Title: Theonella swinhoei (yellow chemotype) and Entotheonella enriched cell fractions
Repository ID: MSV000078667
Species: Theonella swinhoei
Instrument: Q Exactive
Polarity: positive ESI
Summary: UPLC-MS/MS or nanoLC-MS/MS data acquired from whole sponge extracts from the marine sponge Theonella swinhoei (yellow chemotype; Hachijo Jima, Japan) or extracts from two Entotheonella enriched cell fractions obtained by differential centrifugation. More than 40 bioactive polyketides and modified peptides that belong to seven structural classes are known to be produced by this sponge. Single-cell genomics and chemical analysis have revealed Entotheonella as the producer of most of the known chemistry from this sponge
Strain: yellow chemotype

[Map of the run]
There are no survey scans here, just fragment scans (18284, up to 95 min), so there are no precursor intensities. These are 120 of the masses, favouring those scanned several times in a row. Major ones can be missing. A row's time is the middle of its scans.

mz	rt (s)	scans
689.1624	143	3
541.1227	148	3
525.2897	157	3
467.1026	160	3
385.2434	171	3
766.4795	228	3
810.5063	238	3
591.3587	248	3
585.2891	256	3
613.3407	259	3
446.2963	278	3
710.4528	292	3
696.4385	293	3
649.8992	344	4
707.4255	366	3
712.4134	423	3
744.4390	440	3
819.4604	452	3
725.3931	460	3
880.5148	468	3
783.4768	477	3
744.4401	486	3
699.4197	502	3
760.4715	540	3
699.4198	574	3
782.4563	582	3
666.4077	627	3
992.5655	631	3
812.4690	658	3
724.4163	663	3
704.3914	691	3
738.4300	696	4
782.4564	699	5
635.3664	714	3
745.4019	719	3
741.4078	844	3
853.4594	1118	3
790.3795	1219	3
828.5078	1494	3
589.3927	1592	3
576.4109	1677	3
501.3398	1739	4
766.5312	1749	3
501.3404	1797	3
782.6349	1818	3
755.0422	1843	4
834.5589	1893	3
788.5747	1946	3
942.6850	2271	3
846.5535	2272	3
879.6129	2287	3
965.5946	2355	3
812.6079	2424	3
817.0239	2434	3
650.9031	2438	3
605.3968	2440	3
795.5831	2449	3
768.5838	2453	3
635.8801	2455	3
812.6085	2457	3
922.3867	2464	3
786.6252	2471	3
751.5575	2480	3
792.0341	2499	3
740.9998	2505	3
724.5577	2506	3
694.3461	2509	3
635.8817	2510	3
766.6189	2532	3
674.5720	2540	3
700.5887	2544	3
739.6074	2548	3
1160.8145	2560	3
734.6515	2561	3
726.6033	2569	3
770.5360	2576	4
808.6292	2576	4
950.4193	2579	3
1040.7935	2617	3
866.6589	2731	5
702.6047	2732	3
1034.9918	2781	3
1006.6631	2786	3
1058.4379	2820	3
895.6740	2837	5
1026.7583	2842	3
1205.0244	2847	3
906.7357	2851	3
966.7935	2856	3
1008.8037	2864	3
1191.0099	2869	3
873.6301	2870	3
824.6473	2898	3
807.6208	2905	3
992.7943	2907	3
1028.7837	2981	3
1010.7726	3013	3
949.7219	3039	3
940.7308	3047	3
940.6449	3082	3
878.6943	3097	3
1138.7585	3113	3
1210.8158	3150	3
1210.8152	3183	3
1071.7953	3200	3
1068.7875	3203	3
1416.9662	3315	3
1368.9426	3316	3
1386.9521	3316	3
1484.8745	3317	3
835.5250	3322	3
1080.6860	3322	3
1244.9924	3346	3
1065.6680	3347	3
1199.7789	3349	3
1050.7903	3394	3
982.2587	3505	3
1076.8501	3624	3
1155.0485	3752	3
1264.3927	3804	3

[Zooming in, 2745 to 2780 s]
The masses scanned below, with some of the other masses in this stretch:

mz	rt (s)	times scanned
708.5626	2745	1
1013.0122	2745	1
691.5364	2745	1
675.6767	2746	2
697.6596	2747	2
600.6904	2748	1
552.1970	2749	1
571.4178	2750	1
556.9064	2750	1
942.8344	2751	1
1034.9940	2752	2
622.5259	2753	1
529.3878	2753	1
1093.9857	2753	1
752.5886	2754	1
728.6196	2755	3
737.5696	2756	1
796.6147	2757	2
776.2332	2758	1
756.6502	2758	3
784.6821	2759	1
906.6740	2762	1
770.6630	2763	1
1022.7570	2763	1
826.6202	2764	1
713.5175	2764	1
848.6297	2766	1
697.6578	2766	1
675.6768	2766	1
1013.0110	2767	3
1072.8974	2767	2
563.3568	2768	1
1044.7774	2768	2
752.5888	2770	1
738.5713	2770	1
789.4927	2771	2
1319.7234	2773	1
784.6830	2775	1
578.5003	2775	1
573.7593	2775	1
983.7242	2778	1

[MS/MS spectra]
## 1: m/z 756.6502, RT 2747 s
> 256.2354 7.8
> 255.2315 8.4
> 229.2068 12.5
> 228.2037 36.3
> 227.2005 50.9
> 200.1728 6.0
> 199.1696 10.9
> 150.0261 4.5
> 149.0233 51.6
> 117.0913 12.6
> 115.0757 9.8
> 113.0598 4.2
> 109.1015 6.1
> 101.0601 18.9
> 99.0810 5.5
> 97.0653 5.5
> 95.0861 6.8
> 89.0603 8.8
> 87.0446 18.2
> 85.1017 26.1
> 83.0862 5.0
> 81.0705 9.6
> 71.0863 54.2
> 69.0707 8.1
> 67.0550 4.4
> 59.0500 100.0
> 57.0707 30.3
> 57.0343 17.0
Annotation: Fragments with one fitting formula: 89.0603 C4H9O2+, 87.0446 C4H7O2+, 85.1017 C6H13+, 81.0705 C6H9+, 71.0863 C5H11+, 69.0707 C5H9+, 59.0500 C3H7O+, 57.0707 C4H9+, 57.0343 C3H5O+. Formula: undetermined. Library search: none.

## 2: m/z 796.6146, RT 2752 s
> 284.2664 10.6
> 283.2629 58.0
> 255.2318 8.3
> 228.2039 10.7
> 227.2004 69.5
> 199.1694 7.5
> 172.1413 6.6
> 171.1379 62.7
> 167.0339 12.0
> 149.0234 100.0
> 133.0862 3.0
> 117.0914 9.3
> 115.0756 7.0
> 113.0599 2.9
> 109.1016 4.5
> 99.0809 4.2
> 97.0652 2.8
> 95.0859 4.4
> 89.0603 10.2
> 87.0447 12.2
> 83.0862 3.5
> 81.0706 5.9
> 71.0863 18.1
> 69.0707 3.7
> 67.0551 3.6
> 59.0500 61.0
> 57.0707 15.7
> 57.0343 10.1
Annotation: Best ion formula, uncertain: C42H86NO12+. The call may need more than this one scan.
Ranked candidates for C42H82O12 [M+NH4]+:
29% CCCCCCCCCCCC(=O)OCCOCCOCCOCCOCCOCCOCCOCCOCCOC(=O)CCCCCCCCCCC
71% none of these
Peak formulas, by exact mass:
57.0343: C3H5O+
57.0707: C4H9+
59.0500: C3H7O+
71.0863: C5H11+
81.0706: C6H9+
87.0447: C4H7O2+
95.0859: C7H11+
99.0809: C6H11O+
109.1016: C8H13+
115.0756: C6H11O2+
117.0914: C6H13O2+
167.0339: C8H7O4+
171.1379: C10H19O2+
199.1694: C12H23O2+
227.2004: C14H27O2+
255.2318: C16H31O2+
283.2629: C18H35O2+

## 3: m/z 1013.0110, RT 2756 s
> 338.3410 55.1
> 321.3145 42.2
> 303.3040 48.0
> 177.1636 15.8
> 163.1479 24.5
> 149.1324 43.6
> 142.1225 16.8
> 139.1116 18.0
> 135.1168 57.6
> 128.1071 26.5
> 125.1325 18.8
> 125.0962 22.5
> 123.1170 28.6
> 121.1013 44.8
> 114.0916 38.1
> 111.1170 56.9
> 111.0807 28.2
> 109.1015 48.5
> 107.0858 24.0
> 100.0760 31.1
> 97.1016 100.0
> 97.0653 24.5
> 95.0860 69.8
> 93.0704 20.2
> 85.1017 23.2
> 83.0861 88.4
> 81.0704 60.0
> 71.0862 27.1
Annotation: Fragments with one fitting formula: 125.1325 C9H17+, 111.1170 C8H15+, 97.1016 C7H13+, 85.1017 C6H13+, 83.0861 C6H11+, 71.0862 C5H11+. Formula: undetermined. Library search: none.

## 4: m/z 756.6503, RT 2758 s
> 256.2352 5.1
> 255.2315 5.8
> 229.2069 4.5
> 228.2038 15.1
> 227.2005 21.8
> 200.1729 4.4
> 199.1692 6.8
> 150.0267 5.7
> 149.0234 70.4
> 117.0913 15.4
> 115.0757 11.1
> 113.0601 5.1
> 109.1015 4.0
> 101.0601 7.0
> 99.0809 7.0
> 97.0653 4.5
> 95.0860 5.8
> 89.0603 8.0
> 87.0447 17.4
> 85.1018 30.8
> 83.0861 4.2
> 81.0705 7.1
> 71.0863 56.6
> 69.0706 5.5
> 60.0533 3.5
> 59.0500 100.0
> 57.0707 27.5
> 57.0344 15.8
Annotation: Fragments with one fitting formula: 89.0603 C4H9O2+, 87.0447 C4H7O2+, 85.1018 C6H13+, 81.0705 C6H9+, 71.0863 C5H11+, 69.0706 C5H9+, 59.0500 C3H7O+, 57.0707 C4H9+, 57.0344 C3H5O+. Formula: undetermined. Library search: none.

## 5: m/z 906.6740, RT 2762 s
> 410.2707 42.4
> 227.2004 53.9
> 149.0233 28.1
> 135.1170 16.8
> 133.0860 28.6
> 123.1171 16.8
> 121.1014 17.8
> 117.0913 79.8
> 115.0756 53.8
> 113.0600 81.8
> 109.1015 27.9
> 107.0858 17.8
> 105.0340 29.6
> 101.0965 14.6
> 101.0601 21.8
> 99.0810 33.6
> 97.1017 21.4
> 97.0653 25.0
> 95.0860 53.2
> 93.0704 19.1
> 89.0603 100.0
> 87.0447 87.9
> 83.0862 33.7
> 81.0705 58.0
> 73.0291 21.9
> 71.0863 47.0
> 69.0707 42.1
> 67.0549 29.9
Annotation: Fragments with one fitting formula: 97.1017 C7H13+, 89.0603 C4H9O2+, 87.0447 C4H7O2+, 83.0862 C6H11+, 81.0705 C6H9+, 73.0291 C3H5O2+, 71.0863 C5H11+, 69.0707 C5H9+, 67.0549 C5H7+. Formula: undetermined. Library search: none.

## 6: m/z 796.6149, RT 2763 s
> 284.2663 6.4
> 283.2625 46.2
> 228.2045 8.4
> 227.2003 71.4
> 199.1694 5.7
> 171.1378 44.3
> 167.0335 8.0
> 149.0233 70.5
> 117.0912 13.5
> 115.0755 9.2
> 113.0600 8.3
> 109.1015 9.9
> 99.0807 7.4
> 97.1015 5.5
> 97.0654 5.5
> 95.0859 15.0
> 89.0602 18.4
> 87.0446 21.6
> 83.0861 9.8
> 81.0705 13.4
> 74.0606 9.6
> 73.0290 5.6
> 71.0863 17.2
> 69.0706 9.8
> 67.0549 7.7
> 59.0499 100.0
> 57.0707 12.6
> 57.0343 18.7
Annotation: Best ion formula, uncertain: C42H86NO12+. The call may need more than this one scan.
Ranked candidates for C42H82O12 [M+NH4]+:
35% CCCCCCCCCCCC(=O)OCCOCCOCCOCCOCCOCCOCCOCCOCCOC(=O)CCCCCCCCCCC
65% none of these
Peak formulas, by exact mass:
57.0343: C3H5O+
57.0707: C4H9+
59.0499: C3H7O+
67.0549: C5H7+
69.0706: C5H9+
71.0863: C5H11+
73.0290: C3H5O2+
81.0705: C6H9+
83.0861: C6H11+
87.0446: C4H7O2+
95.0859: C7H11+
97.0654: C6H9O+
97.1015: C7H13+
99.0807: C6H11O+
109.1015: C8H13+
113.0600: C6H9O2+
115.0755: C6H11O2+
117.0912: C6H13O2+
167.0335: C8H7O4+
171.1378: C10H19O2+
199.1694: C12H23O2+
227.2003: C14H27O2+
283.2625: C18H35O2+

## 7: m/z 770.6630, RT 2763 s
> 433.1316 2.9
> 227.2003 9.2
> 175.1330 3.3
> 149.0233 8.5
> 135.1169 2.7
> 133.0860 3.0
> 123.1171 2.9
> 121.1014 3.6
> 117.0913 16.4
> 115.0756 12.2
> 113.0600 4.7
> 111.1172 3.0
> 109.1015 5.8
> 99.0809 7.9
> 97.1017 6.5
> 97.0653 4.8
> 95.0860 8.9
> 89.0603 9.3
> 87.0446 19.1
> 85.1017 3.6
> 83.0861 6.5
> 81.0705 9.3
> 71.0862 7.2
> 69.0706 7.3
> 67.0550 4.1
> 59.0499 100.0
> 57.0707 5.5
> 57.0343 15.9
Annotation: Fragments with one fitting formula: 97.1017 C7H13+, 89.0603 C4H9O2+, 87.0446 C4H7O2+, 83.0861 C6H11+, 71.0862 C5H11+, 69.0706 C5H9+, 59.0499 C3H7O+, 57.0707 C4H9+, 57.0343 C3H5O+. Formula: undetermined. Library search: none.

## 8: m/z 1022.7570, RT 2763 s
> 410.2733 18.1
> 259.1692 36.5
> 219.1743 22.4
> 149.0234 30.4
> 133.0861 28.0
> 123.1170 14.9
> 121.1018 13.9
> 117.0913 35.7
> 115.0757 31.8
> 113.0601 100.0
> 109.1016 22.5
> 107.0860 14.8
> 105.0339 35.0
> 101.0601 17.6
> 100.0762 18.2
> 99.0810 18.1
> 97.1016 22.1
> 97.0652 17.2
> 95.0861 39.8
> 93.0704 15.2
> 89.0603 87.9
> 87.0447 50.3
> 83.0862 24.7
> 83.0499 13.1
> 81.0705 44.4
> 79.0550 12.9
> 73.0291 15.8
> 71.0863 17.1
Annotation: Best ion formula, uncertain: C51H108NO18+. The call may need more than this one scan.
Peak formulas, by exact mass:
71.0863: C5H11+
73.0291: C3H5O2+
79.0550: C6H7+
81.0705: C6H9+
83.0499: C5H7O+
83.0862: C6H11+
87.0447: C4H7O2+
89.0603: C4H9O2+
93.0704: C7H9+
95.0861: C7H11+
97.0652: C6H9O+
97.1016: C7H13+
99.0810: C6H11O+
101.0601: C5H9O2+
105.0339: C7H5O+
107.0860: C8H11+
109.1016: C8H13+
113.0601: C6H9O2+
115.0757: C6H11O2+
117.0913: C6H13O2+
121.1018: C9H13+
123.1170: C9H15+
219.1743: C15H23O+
259.1692: C17H23O2+

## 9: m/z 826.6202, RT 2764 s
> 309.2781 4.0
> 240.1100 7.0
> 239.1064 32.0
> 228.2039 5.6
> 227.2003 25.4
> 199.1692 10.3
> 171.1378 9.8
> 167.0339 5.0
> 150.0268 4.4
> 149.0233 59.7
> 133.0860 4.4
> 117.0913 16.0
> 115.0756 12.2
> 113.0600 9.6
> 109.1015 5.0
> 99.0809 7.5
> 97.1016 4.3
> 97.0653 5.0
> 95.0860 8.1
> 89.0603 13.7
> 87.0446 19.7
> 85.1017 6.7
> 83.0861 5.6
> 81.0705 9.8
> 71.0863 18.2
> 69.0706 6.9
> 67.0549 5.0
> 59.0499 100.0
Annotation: Fragments with one fitting formula: 89.0603 C4H9O2+, 87.0446 C4H7O2+, 85.1017 C6H13+, 83.0861 C6H11+, 81.0705 C6H9+, 71.0863 C5H11+, 69.0706 C5H9+, 67.0549 C5H7+, 59.0499 C3H7O+. Formula: undetermined. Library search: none.

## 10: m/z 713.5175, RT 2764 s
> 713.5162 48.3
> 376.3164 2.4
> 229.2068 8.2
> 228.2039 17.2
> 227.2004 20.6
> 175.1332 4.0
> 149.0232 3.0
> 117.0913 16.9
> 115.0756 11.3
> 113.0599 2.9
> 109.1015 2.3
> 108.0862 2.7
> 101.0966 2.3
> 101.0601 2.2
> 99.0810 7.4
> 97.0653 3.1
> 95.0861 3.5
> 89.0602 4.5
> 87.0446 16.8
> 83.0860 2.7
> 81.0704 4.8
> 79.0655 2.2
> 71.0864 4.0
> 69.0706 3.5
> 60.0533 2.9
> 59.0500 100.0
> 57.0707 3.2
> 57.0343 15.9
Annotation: Fragments with one fitting formula: 87.0446 C4H7O2+, 59.0500 C3H7O+, 57.0343 C3H5O+. Tentative formulas, best first: C40H73O10+ 0.19. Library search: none.

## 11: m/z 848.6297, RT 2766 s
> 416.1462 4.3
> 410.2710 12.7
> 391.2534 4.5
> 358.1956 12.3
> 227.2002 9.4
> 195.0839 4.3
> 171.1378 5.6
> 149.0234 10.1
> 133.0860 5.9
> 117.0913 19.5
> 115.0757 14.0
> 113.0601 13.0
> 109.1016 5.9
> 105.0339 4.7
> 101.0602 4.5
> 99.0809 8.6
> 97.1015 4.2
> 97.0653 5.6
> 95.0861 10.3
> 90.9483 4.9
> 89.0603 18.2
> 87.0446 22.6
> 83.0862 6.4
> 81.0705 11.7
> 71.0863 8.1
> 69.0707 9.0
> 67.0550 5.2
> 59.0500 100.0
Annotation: Likely formula C42H86O15 ([M+NH4]+, ion C42H90NO15+).
Ranked candidates for C42H86O15 [M+NH4]+:
10% CC(O)COC(C)COC(C)COC(C)COC(C)COC(C)COC(C)COC(C)COC(C)COC(C)COC(C)COC(C)COC(C)COC(C)CO
90% none of these
Peak formulas, by exact mass:
59.0500: C3H7O+
67.0550: C5H7+
69.0707: C5H9+
71.0863: C5H11+
81.0705: C6H9+
83.0862: C6H11+
87.0446: C4H7O2+
89.0603: C4H9O2+
95.0861: C7H11+
97.0653: C6H9O+
97.1015: C7H13+
99.0809: C6H11O+
101.0602: C5H9O2+
105.0339: C7H5O+
109.1016: C8H13+
113.0601: C6H9O2+
115.0757: C6H11O2+
117.0913: C6H13O2+
171.1378: C10H19O2+
227.2002: C14H27O2+
410.2710: C26H36NO3+

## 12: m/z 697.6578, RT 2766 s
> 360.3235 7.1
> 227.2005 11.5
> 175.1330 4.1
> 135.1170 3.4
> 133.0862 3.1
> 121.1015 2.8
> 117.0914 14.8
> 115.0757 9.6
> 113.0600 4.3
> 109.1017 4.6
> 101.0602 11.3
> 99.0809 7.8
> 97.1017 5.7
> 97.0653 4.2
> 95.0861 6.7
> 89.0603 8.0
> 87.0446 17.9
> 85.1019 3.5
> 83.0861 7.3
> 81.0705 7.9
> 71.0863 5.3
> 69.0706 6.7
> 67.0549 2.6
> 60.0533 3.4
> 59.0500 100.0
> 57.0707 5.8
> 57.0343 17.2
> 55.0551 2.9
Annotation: Fragments with one fitting formula: 97.1017 C7H13+, 89.0603 C4H9O2+, 87.0446 C4H7O2+, 83.0861 C6H11+, 81.0705 C6H9+, 71.0863 C5H11+, 69.0706 C5H9+, 59.0500 C3H7O+, 57.0707 C4H9+, 57.0343 C3H5O+. Tentative formulas, best first: C46H85N2O2+ 0.16. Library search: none.

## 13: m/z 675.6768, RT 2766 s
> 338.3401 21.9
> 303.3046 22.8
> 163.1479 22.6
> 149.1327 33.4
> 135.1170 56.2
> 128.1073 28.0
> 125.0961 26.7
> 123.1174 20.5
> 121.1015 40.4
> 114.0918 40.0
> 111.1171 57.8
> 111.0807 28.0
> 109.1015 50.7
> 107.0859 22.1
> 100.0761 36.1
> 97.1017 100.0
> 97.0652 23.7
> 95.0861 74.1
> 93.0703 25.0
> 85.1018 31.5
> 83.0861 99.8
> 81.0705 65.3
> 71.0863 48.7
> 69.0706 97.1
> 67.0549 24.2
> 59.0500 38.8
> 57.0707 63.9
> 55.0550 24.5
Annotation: The ion is C44H87N2O2+.
Peak formulas, by exact mass:
55.0550: C4H7+
57.0707: C4H9+
59.0500: C3H7O+
67.0549: C5H7+
69.0706: C5H9+
71.0863: C5H11+
81.0705: C6H9+
83.0861: C6H11+
85.1018: C6H13+
93.0703: C7H9+
95.0861: C7H11+
97.0652: C6H9O+
97.1017: C7H13+
100.0761: C5H10NO+
107.0859: C8H11+
109.1015: C8H13+
111.0807: C7H11O+
111.1171: C8H15+
114.0918: C6H12NO+
121.1015: C9H13+
123.1174: C9H15+
125.0961: C8H13O+
128.1073: C7H14NO+
135.1170: C10H15+
149.1327: C11H17+
163.1479: C12H19+
338.3401: C22H44NO+

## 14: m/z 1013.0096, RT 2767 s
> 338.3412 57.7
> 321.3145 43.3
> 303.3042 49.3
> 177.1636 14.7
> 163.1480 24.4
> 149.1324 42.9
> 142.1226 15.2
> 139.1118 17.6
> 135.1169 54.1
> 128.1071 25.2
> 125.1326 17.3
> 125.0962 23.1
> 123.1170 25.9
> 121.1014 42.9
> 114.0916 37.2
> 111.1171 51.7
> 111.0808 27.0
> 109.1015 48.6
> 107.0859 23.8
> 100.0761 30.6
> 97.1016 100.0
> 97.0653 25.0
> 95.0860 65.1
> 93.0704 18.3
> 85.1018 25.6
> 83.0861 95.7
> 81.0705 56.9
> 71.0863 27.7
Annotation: Fragments with one fitting formula: 125.1326 C9H17+, 111.1171 C8H15+, 97.1016 C7H13+, 85.1018 C6H13+, 83.0861 C6H11+, 81.0705 C6H9+, 71.0863 C5H11+. Formula: undetermined. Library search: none.

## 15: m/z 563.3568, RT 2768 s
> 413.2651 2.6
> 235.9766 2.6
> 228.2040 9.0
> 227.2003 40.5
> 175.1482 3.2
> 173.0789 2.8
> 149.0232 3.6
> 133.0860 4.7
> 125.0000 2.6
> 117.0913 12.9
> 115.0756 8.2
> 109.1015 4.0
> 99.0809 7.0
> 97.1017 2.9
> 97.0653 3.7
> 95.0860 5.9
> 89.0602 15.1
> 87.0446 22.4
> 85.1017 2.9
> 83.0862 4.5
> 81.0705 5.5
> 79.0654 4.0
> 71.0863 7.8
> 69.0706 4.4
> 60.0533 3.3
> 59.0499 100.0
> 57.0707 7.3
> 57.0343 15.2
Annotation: Fragments with one fitting formula: 89.0602 C4H9O2+, 87.0446 C4H7O2+, 71.0863 C5H11+, 59.0499 C3H7O+, 57.0707 C4H9+, 57.0343 C3H5O+. Tentative formulas, best first: C32H51O8+ 0.18. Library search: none.

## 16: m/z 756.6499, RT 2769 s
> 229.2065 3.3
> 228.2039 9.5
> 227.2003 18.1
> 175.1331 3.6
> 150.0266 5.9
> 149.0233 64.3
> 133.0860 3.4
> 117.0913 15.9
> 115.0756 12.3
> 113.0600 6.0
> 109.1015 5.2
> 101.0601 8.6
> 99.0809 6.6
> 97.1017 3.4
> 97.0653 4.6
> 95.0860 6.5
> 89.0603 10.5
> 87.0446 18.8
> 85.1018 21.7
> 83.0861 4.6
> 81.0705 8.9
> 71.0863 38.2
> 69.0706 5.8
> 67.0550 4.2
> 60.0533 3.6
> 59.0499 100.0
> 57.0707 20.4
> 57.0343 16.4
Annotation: Fragments with one fitting formula: 89.0603 C4H9O2+, 87.0446 C4H7O2+, 85.1018 C6H13+, 71.0863 C5H11+, 69.0706 C5H9+, 59.0499 C3H7O+, 57.0707 C4H9+, 57.0343 C3H5O+. Formula: undetermined. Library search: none.

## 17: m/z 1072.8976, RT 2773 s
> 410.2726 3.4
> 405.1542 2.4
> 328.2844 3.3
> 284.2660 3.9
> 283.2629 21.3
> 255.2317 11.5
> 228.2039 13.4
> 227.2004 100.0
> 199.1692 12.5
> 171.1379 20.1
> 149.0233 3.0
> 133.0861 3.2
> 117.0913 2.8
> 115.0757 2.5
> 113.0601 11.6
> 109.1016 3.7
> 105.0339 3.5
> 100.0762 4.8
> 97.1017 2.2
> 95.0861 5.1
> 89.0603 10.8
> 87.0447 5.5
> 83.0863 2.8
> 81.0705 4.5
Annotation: Fragments with one fitting formula: 89.0603 C4H9O2+, 87.0447 C4H7O2+. Formula: undetermined. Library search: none.

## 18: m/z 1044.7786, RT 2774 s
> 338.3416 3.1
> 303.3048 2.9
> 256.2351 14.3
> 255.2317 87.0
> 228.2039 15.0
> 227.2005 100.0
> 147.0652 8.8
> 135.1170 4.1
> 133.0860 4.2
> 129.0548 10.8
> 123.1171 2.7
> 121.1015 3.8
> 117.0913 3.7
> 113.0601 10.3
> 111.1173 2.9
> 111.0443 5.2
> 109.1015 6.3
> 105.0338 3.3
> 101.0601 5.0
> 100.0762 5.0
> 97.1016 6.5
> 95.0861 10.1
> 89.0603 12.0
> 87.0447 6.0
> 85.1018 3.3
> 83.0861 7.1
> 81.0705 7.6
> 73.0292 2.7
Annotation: Fragments with one fitting formula: 97.1016 C7H13+, 89.0603 C4H9O2+, 87.0447 C4H7O2+, 83.0861 C6H11+, 81.0705 C6H9+. Formula: undetermined. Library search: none.

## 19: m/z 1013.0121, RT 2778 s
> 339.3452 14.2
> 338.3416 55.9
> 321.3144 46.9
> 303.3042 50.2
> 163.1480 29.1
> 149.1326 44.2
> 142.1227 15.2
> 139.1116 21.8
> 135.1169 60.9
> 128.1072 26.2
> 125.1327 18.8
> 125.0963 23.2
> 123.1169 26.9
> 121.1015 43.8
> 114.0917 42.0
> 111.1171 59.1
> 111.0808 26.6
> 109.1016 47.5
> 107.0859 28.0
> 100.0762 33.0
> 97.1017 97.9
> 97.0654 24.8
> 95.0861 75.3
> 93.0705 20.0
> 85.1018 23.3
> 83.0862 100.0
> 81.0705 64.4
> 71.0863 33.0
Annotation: Fragments with one fitting formula: 125.1327 C9H17+, 111.1171 C8H15+, 97.1017 C7H13+, 85.1018 C6H13+, 83.0862 C6H11+, 81.0705 C6H9+, 71.0863 C5H11+. Formula: undetermined. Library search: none.

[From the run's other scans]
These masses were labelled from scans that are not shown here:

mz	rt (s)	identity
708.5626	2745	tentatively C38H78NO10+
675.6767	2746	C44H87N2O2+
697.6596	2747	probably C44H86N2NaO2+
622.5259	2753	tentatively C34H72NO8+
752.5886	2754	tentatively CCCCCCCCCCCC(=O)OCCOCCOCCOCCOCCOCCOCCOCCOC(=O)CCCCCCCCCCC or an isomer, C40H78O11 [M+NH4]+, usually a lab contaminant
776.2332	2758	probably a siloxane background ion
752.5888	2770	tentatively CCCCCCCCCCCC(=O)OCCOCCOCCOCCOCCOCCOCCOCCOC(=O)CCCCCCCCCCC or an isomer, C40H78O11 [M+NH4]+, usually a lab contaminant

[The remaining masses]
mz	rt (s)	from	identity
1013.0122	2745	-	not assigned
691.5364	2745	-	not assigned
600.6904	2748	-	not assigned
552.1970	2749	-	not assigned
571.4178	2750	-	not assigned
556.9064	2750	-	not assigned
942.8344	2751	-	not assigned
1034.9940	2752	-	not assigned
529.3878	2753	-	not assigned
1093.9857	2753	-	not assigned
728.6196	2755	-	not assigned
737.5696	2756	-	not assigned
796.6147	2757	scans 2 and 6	tentatively C42H86NO12+
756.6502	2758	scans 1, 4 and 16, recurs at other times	not assigned (perhaps background, or a peak's tail)
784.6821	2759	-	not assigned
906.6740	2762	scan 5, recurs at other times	not assigned (perhaps background, or a peak's tail)
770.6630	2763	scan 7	not assigned
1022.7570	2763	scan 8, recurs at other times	tentatively C51H108NO18+ (perhaps background, or a peak's tail)
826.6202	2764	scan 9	not assigned
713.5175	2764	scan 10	not assigned
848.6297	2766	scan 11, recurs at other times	probably C42H86O15 [M+NH4]+ (perhaps background, or a peak's tail)
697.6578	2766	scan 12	not assigned
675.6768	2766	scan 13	C44H87N2O2+
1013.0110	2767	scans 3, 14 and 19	not assigned
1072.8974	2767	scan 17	not assigned
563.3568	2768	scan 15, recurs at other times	not assigned (perhaps background, or a peak's tail)
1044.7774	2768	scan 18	not assigned
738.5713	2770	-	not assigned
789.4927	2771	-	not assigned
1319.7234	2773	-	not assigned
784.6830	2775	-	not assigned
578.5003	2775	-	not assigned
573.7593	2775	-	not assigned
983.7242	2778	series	likely an ethoxylated polymer, in a series with steps of C2H4O